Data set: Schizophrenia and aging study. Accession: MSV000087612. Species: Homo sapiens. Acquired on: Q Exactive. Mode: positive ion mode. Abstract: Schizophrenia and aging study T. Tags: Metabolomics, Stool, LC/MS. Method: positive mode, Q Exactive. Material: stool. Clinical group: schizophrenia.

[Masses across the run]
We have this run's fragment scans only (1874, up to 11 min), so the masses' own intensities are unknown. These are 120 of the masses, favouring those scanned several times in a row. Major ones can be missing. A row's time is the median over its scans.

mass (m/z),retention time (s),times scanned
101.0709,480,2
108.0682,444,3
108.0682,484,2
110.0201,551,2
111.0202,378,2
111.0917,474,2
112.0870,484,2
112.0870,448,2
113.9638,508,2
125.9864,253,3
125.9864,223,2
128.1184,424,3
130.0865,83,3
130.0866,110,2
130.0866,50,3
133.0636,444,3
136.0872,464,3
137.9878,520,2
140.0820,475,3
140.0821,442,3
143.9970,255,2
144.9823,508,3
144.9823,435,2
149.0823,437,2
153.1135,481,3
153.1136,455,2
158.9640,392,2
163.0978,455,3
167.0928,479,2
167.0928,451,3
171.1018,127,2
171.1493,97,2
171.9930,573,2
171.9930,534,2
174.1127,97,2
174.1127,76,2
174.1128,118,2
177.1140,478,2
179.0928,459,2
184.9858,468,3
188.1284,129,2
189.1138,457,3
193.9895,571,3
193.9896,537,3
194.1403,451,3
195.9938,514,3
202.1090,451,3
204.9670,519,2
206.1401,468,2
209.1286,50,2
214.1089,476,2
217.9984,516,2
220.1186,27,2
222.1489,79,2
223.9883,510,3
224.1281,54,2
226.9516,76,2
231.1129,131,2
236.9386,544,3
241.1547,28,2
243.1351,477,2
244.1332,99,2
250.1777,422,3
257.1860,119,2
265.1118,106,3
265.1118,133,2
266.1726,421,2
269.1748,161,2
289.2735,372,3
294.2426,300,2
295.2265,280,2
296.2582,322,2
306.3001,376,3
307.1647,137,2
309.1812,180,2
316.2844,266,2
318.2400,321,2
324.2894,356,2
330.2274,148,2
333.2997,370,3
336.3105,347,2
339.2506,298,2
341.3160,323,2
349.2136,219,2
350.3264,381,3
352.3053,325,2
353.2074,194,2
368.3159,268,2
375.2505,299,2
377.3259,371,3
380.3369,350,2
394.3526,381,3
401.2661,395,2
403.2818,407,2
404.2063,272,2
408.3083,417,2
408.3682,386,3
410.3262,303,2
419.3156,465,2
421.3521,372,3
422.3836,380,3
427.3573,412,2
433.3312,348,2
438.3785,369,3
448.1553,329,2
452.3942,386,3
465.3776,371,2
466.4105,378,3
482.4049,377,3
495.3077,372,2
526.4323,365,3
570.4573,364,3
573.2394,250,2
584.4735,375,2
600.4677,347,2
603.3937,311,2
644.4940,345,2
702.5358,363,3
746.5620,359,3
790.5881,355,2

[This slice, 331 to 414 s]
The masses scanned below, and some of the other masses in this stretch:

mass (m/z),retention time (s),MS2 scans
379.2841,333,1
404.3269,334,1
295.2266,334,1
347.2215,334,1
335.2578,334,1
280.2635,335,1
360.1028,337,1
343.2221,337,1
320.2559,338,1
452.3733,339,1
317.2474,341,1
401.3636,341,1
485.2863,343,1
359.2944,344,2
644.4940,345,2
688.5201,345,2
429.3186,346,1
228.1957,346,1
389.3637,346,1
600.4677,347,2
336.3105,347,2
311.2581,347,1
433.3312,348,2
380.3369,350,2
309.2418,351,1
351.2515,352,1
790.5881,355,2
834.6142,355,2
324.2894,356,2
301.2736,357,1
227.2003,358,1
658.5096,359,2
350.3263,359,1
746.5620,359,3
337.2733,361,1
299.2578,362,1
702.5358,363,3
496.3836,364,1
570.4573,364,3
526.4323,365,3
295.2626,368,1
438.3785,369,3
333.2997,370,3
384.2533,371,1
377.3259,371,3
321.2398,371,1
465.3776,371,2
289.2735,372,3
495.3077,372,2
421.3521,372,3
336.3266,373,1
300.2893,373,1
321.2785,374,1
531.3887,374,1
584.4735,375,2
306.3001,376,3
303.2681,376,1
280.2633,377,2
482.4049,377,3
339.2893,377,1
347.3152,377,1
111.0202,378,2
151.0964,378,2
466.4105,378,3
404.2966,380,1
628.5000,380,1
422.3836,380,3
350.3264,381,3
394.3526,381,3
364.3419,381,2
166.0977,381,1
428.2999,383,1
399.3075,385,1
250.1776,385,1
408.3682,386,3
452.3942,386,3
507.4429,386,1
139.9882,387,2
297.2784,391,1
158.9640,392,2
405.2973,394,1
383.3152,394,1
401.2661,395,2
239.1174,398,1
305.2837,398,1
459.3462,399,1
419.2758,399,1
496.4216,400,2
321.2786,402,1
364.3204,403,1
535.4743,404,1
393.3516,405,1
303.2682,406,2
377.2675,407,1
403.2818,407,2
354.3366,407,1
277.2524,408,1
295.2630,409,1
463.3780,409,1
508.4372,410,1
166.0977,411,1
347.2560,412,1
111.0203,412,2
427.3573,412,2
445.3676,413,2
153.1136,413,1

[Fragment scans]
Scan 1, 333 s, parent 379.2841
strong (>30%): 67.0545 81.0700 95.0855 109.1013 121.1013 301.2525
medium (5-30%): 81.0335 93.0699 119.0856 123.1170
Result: Likely formula C23H38O4 ([M+H]+, ion C23H39O4+). Confidence 0.81.
Annotated peaks: 301.2525: C21H33O+; 123.1170: C9H15+; 121.1013: C9H13+; 119.0856: C9H11+; 109.1013: C8H13+; 95.0855: C7H11+; 93.0699: C7H9+; 81.0700: C6H9+; 81.0335: C5H5O+; 67.0545: C5H7+
Ranked candidates for C23H38O4 [M+H]+: Persenone A, CCCCCC=CCC=CCCCCCC=CC(=O)CC(O)COC(C)=O 18%; other 82%

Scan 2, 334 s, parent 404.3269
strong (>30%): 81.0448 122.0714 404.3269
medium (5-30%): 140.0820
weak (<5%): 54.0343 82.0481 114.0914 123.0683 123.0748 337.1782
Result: Likely formula C24H41N3O2 ([M+H]+, ion C24H42N3O2+). Confidence 0.89.
Annotated peaks: 404.3269: C24H42N3O2+ precursor; 140.0820: C6H10N3O+; 122.0714: C6H8N3+; 81.0448: C4H5N2+
Ranked candidates for C24H41N3O2 [M+H]+: CCCCCCCCC=CCCCCCCCC(=O)OCc1cnc(C)nc1N (in silico) 18%; other 82%

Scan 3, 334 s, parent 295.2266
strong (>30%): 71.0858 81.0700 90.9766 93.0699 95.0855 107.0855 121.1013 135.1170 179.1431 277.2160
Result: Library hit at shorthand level: FA 18:3;O | C18H30O3 | [M+H]+.
Annotated peaks: 277.2160: C18H29O2+; 179.1431: C12H19O+; 135.1170: C10H15+; 121.1013: C9H13+; 107.0855: C8H11+; 95.0855: C7H11+; 93.0699: C7H9+; 81.0700: C6H9+; 71.0858: C5H11+

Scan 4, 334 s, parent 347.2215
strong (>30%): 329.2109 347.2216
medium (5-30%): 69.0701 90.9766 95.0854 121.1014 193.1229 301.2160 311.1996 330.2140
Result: Likely formula C21H30O4 ([M+H]+, ion C21H31O4+). Confidence 0.91.
Annotated peaks: 347.2216: C21H31O4+ precursor; 329.2109: C21H29O3+; 301.2160: C20H29O2+; 193.1229: C12H17O2+; 121.1014: C9H13+; 95.0854: C7H11+; 69.0701: C5H9+

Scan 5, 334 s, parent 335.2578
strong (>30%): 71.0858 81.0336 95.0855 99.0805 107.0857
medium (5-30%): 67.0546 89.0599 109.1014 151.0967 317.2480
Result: Ion formula C21H35O3+; adduct and structure open. Confidence 0.99.
Annotated peaks: 317.2480: C21H33O2+; 109.1014: C8H13+; 107.0857: C8H11+; 99.0805: C6H11O+; 95.0855: C7H11+; 81.0336: C5H5O+; 71.0858: C5H11+; 67.0546: C5H7+

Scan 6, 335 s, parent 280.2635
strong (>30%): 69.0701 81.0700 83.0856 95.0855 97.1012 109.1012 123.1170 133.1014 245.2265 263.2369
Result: Ion formula C18H34NO+; adduct and structure open. Confidence 1.00.
Annotated peaks: 263.2369: C18H31O+; 245.2265: C18H29+; 133.1014: C10H13+; 123.1170: C9H15+; 109.1012: C8H13+; 97.1012: C7H13+; 95.0855: C7H11+; 83.0856: C6H11+; 81.0700: C6H9+; 69.0701: C5H9+

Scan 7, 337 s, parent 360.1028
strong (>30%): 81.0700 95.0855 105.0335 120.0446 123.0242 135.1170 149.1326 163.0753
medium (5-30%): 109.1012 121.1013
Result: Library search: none. Ranked ion formulas (unconfirmed): C20H19NNaO2S+ 0.17. By mass alone: 149.1326 C11H17+, 135.1170 C10H15+, 121.1013 C9H13+, 109.1012 C8H13+, 95.0855 C7H11+, 81.0700 C6H9+.

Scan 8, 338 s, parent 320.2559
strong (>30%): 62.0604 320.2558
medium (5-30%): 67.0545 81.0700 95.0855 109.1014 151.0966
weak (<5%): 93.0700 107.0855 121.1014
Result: Tentatively the lipid NAE 16:1 (C18H35NO2, [M+Na]+). Confidence 0.56.
Annotated peaks: 320.2558: C18H35NNaO2+ precursor; 121.1014: C9H13+; 109.1014: C8H13+; 107.0855: C8H11+; 95.0855: C7H11+; 93.0700: C7H9+; 81.0700: C6H9+; 67.0545: C5H7+; 62.0604: C2H8NO+

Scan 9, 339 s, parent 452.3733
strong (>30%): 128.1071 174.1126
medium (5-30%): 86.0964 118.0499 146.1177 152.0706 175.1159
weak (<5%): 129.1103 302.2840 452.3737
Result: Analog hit: FA 19:1 amide of leucine | [M+H]+ | delta +42.0106 | +C2H2O. 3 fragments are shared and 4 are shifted. Ion C27H50NO4+, neutral C27H49NO4. The formula is firmer than the structure.
Annotated peaks: 452.3737: C27H50NO4+ precursor; 174.1126: C8H16NO3+; 128.1071: C7H14NO+; 86.0964: C5H12N+

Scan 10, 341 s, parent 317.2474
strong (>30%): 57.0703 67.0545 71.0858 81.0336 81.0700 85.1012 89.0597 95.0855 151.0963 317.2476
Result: Ion formula C21H33O2+; adduct and structure open. Confidence 0.99.
Annotated peaks: 317.2476: C21H33O2+ precursor; 95.0855: C7H11+; 85.1012: C6H13+; 81.0700: C6H9+; 81.0336: C5H5O+; 71.0858: C5H11+; 67.0545: C5H7+; 57.0703: C4H9+

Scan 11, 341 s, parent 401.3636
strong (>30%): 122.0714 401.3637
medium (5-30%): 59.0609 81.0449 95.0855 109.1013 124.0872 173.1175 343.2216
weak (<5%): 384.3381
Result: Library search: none. Ranked ion formulas (unconfirmed): C25H45N4+ 0.87. Top candidate: [M+H]+ of C25H44N4. Assuming C25H45N4+: fragments: 384.3381 C25H42N3+, 124.0872 C6H10N3+, 122.0714 C6H8N3+, 109.1013 C8H13+, 95.0855 C7H11+, 81.0449 C4H5N2+, 59.0609 C2H7N2+. Losses from the precursor: NH3 to 384.3381.

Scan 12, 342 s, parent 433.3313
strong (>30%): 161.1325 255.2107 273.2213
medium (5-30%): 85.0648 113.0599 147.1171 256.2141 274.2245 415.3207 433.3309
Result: Ion formula C27H45O4+; adduct and structure open. Confidence 1.00.
Annotated peaks: 433.3309: C27H45O4+ precursor; 415.3207: C27H43O3+; 273.2213: C19H29O+; 255.2107: C19H27+; 161.1325: C12H17+; 147.1171: C11H15+; 113.0599: C6H9O2+; 85.0648: C5H9O+

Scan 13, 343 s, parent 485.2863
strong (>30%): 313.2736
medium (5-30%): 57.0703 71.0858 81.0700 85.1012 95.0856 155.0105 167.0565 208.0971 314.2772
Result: Level 3: C22H45O9P | [M+H]+ | LPG 16:0 or isomer. Compound class: lysophosphatidylglycerol.
Annotated peaks: 313.2736: C19H37O3+; 155.0105: C3H8O5P+

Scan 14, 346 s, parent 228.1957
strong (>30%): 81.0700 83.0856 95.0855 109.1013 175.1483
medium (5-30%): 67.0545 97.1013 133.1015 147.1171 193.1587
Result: Ion formula C13H26NO2+; adduct and structure open. Confidence 1.00. Likely class: Fatty Acyls.
Annotated peaks: 193.1587: C13H21O+; 175.1483: C13H19+; 147.1171: C11H15+; 133.1015: C10H13+; 109.1013: C8H13+; 97.1013: C7H13+; 95.0855: C7H11+; 83.0856: C6H11+; 81.0700: C6H9+; 67.0545: C5H7+

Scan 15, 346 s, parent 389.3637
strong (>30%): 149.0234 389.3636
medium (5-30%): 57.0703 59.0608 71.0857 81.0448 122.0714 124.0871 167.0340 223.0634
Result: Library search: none. No formula scored well. By mass alone: 124.0871 C6H10N3+, 122.0714 C6H8N3+, 81.0448 C4H5N2+, 71.0857 C5H11+, 59.0608 C2H7N2+, 57.0703 C4H9+.

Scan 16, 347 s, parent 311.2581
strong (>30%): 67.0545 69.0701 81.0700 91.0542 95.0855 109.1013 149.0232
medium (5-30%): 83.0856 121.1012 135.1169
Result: Ion formula C19H35O3+; adduct and structure open. Confidence 1.00.
Annotated peaks: 135.1169: C10H15+; 121.1012: C9H13+; 109.1013: C8H13+; 95.0855: C7H11+; 91.0542: C7H7+; 83.0856: C6H11+; 81.0700: C6H9+; 69.0701: C5H9+; 67.0545: C5H7+

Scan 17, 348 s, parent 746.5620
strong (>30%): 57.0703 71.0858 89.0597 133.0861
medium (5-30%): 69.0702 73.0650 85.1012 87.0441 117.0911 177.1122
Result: Likely formula C37H76O13 ([M+NH4]+, ion C37H80NO13+). Confidence 0.98. Likely class: Organooxygen compounds.
Annotated peaks: 177.1122: C8H17O4+; 133.0861: C6H13O3+; 117.0911: C6H13O2+; 89.0597: C4H9O2+; 87.0441: C4H7O2+; 85.1012: C6H13+; 73.0650: C4H9O+; 71.0858: C5H11+; 69.0702: C5H9+; 57.0703: C4H9+

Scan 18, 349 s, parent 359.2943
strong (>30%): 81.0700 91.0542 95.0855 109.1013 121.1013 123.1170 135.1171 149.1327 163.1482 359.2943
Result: Ion formula C24H39O2+; adduct and structure open. Confidence 1.00. Likely class: Steroids and steroid derivatives.
Annotated peaks: 359.2943: C24H39O2+ precursor; 163.1482: C12H19+; 149.1327: C11H17+; 135.1171: C10H15+; 123.1170: C9H15+; 121.1013: C9H13+; 109.1013: C8H13+; 95.0855: C7H11+; 91.0542: C7H7+; 81.0700: C6H9+

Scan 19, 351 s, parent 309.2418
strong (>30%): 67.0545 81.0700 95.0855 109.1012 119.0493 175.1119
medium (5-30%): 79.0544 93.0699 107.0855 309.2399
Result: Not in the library, but it fragments like FA 20:3 offset by +1.9793 = +O -CH2. (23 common, 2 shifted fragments) Formula C19H32O3, [M+H]+. Treat the relationship as a lead only.
Annotated peaks: 309.2399: C19H33O3+ precursor; 119.0493: C8H7O+; 109.1012: C8H13+; 107.0855: C8H11+; 95.0855: C7H11+; 93.0699: C7H9+; 81.0700: C6H9+; 79.0544: C6H7+; 67.0545: C5H7+

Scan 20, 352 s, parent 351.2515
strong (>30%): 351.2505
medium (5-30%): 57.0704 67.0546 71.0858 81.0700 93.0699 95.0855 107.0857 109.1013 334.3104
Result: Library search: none. No formula scored well. By mass alone: 109.1013 C8H13+, 107.0857 C8H11+, 95.0855 C7H11+, 93.0699 C7H9+, 81.0700 C6H9+, 71.0858 C5H11+, 67.0546 C5H7+, 57.0704 C4H9+.

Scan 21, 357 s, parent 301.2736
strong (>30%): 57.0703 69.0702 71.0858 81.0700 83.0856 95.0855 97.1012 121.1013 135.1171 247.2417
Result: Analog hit: 16-hydroxypalmitic acid | O=C(O)CCCCCCCCCCCCCCCO | [M+H]+ | delta +28.0313 | +C2H4. 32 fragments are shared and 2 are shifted. Ion C18H37O3+, neutral C18H36O3. Most simply C2H4 more (chain two carbons longer, or two methyls), position undetermined. The link is tentative.
Annotated peaks: 247.2417: C18H31+; 135.1171: C10H15+; 121.1013: C9H13+; 97.1012: C7H13+; 95.0855: C7H11+; 83.0856: C6H11+; 81.0700: C6H9+; 71.0858: C5H11+; 69.0702: C5H9+; 57.0703: C4H9+

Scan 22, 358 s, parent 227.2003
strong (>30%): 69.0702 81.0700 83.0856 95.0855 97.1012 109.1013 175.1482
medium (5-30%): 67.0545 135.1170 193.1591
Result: Likely formula C14H26O2 ([M+H]+, ion C14H27O2+). Confidence 0.97.
Annotated peaks: 193.1591: C13H21O+; 175.1482: C13H19+; 109.1013: C8H13+; 97.1012: C7H13+; 95.0855: C7H11+; 83.0856: C6H11+; 81.0700: C6H9+; 69.0702: C5H9+; 67.0545: C5H7+

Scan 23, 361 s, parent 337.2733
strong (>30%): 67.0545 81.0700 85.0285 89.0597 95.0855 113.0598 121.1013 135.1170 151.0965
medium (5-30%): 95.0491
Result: Ion formula C21H37O3+; adduct and structure open. Confidence 0.99.
Annotated peaks: 135.1170: C10H15+; 121.1013: C9H13+; 113.0598: C6H9O2+; 95.0855: C7H11+; 95.0491: C6H7O+; 85.0285: C4H5O2+; 81.0700: C6H9+; 67.0545: C5H7+
Ranked candidates for C21H36O3 [M+H]+: CCCCCC=CCC=CCCCCCC=CC(=O)CC(O)CO (in silico) 14%; CCCCCCCCC=CC=C(C)C1CCCC(CC(=O)OC)O1 3%; other 83%

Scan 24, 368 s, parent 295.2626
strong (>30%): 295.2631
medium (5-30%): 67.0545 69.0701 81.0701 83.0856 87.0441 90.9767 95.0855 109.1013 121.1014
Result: Ion formula C19H35O2+; adduct and structure open. Confidence 0.99.
Annotated peaks: 295.2631: C19H35O2+ precursor; 121.1014: C9H13+; 109.1013: C8H13+; 95.0855: C7H11+; 87.0441: C4H7O2+; 83.0856: C6H11+; 81.0701: C6H9+; 69.0701: C5H9+; 67.0545: C5H7+

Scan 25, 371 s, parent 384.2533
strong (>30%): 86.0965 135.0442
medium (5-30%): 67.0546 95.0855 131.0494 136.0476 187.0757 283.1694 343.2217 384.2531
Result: [M+H]+ of C24H33NO3. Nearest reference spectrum guineensine, C1Oc2ccc(C=CCCCCCCC=CC=CC(=O)NCC(C)C)cc2O1; the fit is partial, so an isomer is as likely. Chain, branch and double-bond positions are not determined.
Annotated peaks: 384.2531: C24H34NO3+ precursor; 283.1694: C19H23O2+; 187.0757: C12H11O2+; 135.0442: C8H7O2+; 131.0494: C9H7O+; 95.0855: C7H11+; 86.0965: C5H12N+; 67.0546: C5H7+

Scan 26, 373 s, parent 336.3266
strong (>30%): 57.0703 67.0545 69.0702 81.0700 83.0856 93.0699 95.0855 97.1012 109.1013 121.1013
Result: Ion formula C22H42NO+; adduct and structure open. Confidence 0.97.
Annotated peaks: 121.1013: C9H13+; 109.1013: C8H13+; 97.1012: C7H13+; 95.0855: C7H11+; 93.0699: C7H9+; 83.0856: C6H11+; 81.0700: C6H9+; 69.0702: C5H9+; 67.0545: C5H7+; 57.0703: C4H9+

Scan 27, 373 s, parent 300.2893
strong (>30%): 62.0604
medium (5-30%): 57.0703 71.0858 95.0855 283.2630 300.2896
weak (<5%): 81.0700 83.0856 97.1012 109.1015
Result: [M+H]+ of Palmitoylethanolamide (C18H37NO2); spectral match. CCCCCCCCCCCCCCCC(=O)NCCO The spectrum does not place double bonds or branches.
Annotated peaks: 300.2896: C18H38NO2+ precursor; 283.2630: C18H35O2+; 109.1015: C8H13+; 97.1012: C7H13+; 95.0855: C7H11+; 83.0856: C6H11+; 81.0700: C6H9+; 71.0858: C5H11+; 62.0604: C2H8NO+; 57.0703: C4H9+

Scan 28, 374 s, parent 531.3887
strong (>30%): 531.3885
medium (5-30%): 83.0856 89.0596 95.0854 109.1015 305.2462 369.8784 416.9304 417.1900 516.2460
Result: Tentative composition C27H56NaO8+. Another ion of the same compound would help confirm this.

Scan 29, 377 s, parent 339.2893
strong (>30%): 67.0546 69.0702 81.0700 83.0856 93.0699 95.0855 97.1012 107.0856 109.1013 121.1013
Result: Ion formula C21H39O3+; adduct and structure open. Confidence 1.00.
Annotated peaks: 121.1013: C9H13+; 109.1013: C8H13+; 107.0856: C8H11+; 97.1012: C7H13+; 95.0855: C7H11+; 93.0699: C7H9+; 83.0856: C6H11+; 81.0700: C6H9+; 69.0702: C5H9+; 67.0546: C5H7+

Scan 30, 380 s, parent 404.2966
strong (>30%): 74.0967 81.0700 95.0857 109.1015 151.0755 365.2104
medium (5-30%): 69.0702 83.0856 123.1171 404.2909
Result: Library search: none. No formula scored well. By mass alone: 151.0755 C9H11O2+, 123.1171 C9H15+, 109.1015 C8H13+, 95.0857 C7H11+, 83.0856 C6H11+, 81.0700 C6H9+, 74.0967 C4H12N+, 69.0702 C5H9+.

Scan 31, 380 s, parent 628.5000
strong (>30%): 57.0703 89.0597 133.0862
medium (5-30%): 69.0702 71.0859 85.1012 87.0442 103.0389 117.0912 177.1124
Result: Likely formula C32H66O10 ([M+NH4]+, ion C32H70NO10+). Confidence 0.94. Likely class: Organooxygen compounds.
Annotated peaks: 177.1124: C8H17O4+; 133.0862: C6H13O3+; 117.0912: C6H13O2+; 103.0389: C4H7O3+; 89.0597: C4H9O2+; 87.0442: C4H7O2+; 85.1012: C6H13+; 71.0859: C5H11+; 69.0702: C5H9+; 57.0703: C4H9+
Ranked candidates for C32H66O10 [M+NH4]+: CCCCCCCCCCCCCCOCCOCCOCCOCCOCCOCCOCCOCCOCCO 50%; other 50%

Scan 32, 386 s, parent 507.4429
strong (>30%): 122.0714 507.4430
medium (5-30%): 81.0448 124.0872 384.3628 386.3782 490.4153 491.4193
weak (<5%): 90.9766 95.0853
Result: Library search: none. Ranked ion formulas (unconfirmed): C33H55N4+ 0.50. Top candidate: [M+H]+ of C33H54N4. Assuming C33H55N4+: peaks explained: 490.4153 C33H52N3+, 386.3782 C27H48N+, 384.3628 C27H46N+, 124.0872 C6H10N3+, 122.0714 C6H8N3+, 95.0853 C7H11+, 81.0448 C4H5N2+.

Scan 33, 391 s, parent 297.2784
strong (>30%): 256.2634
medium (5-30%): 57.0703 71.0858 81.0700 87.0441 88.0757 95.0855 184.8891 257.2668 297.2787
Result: Likely formula C19H36O2 ([M+H]+, ion C19H37O2+). Some main peaks are unassigned, so the spectrum may be mixed.

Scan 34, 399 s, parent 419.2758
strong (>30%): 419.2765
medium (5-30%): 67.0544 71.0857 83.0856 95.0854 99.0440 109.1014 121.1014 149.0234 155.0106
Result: Likely formula C23H40O5 ([M+Na]+, ion C23H40NaO5+). Another ion of the same compound would help confirm this. Confidence 0.84.
Annotated peaks: 419.2765: C23H40NaO5+ precursor; 149.0234: C8H5O3+; 121.1014: C9H13+; 109.1014: C8H13+; 99.0440: C5H7O2+; 95.0854: C7H11+; 83.0856: C6H11+; 71.0857: C5H11+; 67.0544: C5H7+

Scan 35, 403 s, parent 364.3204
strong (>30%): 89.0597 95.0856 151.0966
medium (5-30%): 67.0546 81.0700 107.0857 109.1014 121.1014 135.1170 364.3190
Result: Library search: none. No formula scored well. By mass alone: 151.0966 C6H15O4+, 135.1170 C10H15+, 121.1014 C9H13+, 109.1014 C8H13+, 107.0857 C8H11+, 95.0856 C7H11+, 89.0597 C4H9O2+, 81.0700 C6H9+, 67.0546 C5H7+. Often a marker: 89.0597 (polyethylene glycol unit); isomers are possible.

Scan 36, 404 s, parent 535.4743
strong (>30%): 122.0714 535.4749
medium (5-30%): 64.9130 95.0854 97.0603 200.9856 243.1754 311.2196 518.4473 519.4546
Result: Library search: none. No formula scored well. Losses from the precursor: NH3 to 518.4473. By mass alone: 122.0714 C6H8N3+, 95.0854 C7H11+.

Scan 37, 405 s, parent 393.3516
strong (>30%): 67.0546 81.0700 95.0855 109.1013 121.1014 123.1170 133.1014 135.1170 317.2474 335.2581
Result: Tentative composition C29H45+. Confidence 0.86.
Annotated peaks: 135.1170: C10H15+; 133.1014: C10H13+; 123.1170: C9H15+; 121.1014: C9H13+; 109.1013: C8H13+; 95.0855: C7H11+; 81.0700: C6H9+; 67.0546: C5H7+

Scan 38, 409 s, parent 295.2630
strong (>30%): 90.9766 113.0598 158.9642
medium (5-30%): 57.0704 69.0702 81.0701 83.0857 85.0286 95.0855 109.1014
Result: Tentative composition C19H35O2+.

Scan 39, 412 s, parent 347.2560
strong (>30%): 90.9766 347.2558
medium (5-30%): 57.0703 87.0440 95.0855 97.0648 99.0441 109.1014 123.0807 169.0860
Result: Likely formula C20H36O3 ([M+Na]+, ion C20H36NaO3+). Another ion of the same compound would help confirm this. Confidence 0.80.
Annotated peaks: 347.2558: C20H36NaO3+ precursor; 169.0860: C9H13O3+; 123.0807: C8H11O+; 109.1014: C8H13+; 99.0441: C5H7O2+; 97.0648: C6H9O+; 95.0855: C7H11+; 87.0440: C4H7O2+; 57.0703: C4H9+

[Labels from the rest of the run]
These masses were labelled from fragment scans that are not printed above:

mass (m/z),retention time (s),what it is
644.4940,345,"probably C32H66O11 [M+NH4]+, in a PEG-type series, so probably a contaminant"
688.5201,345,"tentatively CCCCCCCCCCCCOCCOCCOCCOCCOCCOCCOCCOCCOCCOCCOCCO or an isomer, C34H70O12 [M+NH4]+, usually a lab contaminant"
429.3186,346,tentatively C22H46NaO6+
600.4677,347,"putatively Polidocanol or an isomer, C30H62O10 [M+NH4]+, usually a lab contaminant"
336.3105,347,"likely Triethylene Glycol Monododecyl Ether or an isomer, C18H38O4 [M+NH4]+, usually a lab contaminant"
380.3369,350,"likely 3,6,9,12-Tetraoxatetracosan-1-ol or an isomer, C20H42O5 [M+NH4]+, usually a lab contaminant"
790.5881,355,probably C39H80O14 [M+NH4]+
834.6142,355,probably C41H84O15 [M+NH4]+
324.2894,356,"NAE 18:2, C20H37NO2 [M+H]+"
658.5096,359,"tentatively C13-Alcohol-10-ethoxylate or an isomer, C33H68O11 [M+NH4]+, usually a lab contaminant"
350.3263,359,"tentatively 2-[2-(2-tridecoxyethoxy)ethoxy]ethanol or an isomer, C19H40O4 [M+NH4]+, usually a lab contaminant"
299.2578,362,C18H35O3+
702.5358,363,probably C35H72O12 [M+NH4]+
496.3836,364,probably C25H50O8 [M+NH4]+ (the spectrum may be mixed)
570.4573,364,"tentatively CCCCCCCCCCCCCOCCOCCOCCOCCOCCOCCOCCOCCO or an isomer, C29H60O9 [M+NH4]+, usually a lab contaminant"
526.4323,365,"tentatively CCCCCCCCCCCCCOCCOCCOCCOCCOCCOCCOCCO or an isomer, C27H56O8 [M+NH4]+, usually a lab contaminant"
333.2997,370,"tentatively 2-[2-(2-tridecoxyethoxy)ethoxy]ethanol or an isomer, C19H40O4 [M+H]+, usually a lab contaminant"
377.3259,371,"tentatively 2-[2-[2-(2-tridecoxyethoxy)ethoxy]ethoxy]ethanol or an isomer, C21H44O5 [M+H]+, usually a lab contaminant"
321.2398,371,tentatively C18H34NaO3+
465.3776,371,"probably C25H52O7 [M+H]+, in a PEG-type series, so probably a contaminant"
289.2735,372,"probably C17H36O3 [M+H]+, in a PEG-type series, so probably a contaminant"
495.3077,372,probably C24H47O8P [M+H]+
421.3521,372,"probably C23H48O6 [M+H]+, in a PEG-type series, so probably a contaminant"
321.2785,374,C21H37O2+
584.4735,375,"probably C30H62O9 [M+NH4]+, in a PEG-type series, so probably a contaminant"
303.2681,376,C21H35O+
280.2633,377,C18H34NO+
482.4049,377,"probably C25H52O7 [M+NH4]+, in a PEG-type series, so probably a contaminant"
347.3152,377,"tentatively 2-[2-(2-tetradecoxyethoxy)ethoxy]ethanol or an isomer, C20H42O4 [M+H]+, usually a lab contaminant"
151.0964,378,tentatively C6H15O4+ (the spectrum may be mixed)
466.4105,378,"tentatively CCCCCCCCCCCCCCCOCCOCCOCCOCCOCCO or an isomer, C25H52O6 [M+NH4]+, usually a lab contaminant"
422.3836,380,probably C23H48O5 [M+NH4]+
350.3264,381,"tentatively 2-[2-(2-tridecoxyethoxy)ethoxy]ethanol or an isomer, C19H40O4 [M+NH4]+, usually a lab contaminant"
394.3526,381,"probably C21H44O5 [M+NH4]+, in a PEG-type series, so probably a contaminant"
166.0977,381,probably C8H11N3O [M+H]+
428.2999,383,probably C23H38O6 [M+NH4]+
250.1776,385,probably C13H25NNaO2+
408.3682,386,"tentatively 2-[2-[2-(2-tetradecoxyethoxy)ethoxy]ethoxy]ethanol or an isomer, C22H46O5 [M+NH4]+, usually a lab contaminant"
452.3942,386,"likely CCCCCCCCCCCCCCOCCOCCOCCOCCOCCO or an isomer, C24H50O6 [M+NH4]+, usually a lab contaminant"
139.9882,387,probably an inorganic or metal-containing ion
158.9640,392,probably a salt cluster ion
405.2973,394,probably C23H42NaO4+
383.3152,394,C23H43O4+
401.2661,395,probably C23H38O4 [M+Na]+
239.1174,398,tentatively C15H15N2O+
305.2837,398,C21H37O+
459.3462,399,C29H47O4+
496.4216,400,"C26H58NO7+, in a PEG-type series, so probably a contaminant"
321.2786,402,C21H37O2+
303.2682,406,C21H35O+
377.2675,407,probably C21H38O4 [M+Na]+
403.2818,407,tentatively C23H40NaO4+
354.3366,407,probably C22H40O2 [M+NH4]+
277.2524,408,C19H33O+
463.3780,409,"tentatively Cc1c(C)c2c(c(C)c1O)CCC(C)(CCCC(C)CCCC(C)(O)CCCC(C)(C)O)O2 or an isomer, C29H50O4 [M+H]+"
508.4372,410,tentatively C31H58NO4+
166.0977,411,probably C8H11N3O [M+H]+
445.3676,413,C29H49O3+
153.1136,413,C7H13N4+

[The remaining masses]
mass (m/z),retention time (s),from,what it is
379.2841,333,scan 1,probably C23H38O4 [M+H]+
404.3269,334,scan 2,probably C24H41N3O2 [M+H]+
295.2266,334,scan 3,"putatively FA 18:3;O, C18H30O3 [M+H]+"
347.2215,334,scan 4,probably C21H30O4 [M+H]+
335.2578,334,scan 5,C21H35O3+
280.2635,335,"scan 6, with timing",probably [M+H-H2O]+ of the molecule that gives 320.2559 (tentatively NAE 16:1)
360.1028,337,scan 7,unknown
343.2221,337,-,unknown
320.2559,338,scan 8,"tentatively NAE 16:1, C18H35NO2 [M+Na]+"
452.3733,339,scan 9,probably C27H49NO4 [M+H]+
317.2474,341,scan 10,C21H33O2+
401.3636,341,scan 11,unknown
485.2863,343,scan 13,"tentatively LPG 16:0 or an isomer, C22H45O9P [M+H]+"
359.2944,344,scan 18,C24H39O2+
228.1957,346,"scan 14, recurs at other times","C13H26NO2+ (perhaps background, or a peak's tail)"
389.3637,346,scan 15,unknown
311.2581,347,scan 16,C19H35O3+
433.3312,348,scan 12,C27H45O4+
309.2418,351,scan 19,probably C19H32O3 [M+H]+
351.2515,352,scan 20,unknown
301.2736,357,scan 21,probably C18H36O3 [M+H]+
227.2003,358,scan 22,probably C14H26O2 [M+H]+
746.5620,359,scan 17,probably C37H76O13 [M+NH4]+
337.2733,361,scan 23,C21H37O3+
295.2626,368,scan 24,C19H35O2+
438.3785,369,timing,"probably [M+NH4]+ of the molecule that gives 421.3521 (C23H48O6), in a PEG-type series, so probably a contaminant"
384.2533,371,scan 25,"tentatively guineensine or an isomer, C24H33NO3 [M+H]+"
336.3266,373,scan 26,C22H42NO+
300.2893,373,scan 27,"putatively Palmitoylethanolamide or an isomer, C18H37NO2 [M+H]+"
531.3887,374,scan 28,tentatively C27H56NaO8+
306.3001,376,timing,"probably [M+NH4]+ of the molecule that gives 289.2735 (C17H36O3), in a PEG-type series, so probably a contaminant"
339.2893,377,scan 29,C21H39O3+
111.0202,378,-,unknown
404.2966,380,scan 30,unknown
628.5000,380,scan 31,"probably C32H66O10 [M+NH4]+, in a PEG-type series, so probably a contaminant"
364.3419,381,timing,"probably [M+NH4]+ of the molecule that gives 347.3152 (tentatively 2-[2-(2-tetradecoxyethoxy)ethoxy]ethanol or an isomer), usually a lab contaminant"
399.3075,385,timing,"probably [M+Na]+ of the molecule that gives 394.3526 (C21H44O5), in a PEG-type series, so probably a contaminant"
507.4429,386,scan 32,unknown
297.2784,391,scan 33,probably C19H36O2 [M+H]+ (the spectrum may be mixed)
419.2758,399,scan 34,probably C23H40O5 [M+Na]+
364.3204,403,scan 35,unknown
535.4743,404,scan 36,unknown
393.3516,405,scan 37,tentatively C29H45+
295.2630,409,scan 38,tentatively C19H35O2+
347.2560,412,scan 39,probably C20H36O3 [M+Na]+
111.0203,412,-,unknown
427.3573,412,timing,probably [M+H-2H2O]+ of the molecule that gives 463.3780 (C29H50O4)

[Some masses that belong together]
- At 338 s, 2 masses probably come from one molecule, tentatively NAE 16:1 (C18H35NO2): 320.2559 [M+Na]+ and 280.2635 [M+H-H2O]+.
- At 372 s, 2 masses probably come from one molecule, C17H36O3, in a PEG-type series, so probably a contaminant: 289.2735 [M+H]+ and 306.3001 [M+NH4]+.
- At 372 s, 2 masses probably come from one molecule, C23H48O6, in a PEG-type series, so probably a contaminant: 421.3521 [M+H]+ and 438.3785 [M+NH4]+.
- At 377 s, 2 masses probably come from one molecule, tentatively 2-[2-(2-tetradecoxyethoxy)ethoxy]ethanol or an isomer (C20H42O4), usually a lab contaminant: 347.3152 [M+H]+ and 364.3419 [M+NH4]+.
- At 381 s, 2 masses probably come from one molecule, C21H44O5, in a PEG-type series, so probably a contaminant: 394.3526 [M+NH4]+ and 399.3075 [M+Na]+.
- At 409 s, 2 masses probably come from one molecule, tentatively Cc1c(C)c2c(c(C)c1O)CCC(C)(CCCC(C)CCCC(C)(O)CCCC(C)(C)O)O2 or an isomer (C29H50O4): 463.3780 [M+H]+ and 427.3573 [M+H-2H2O]+.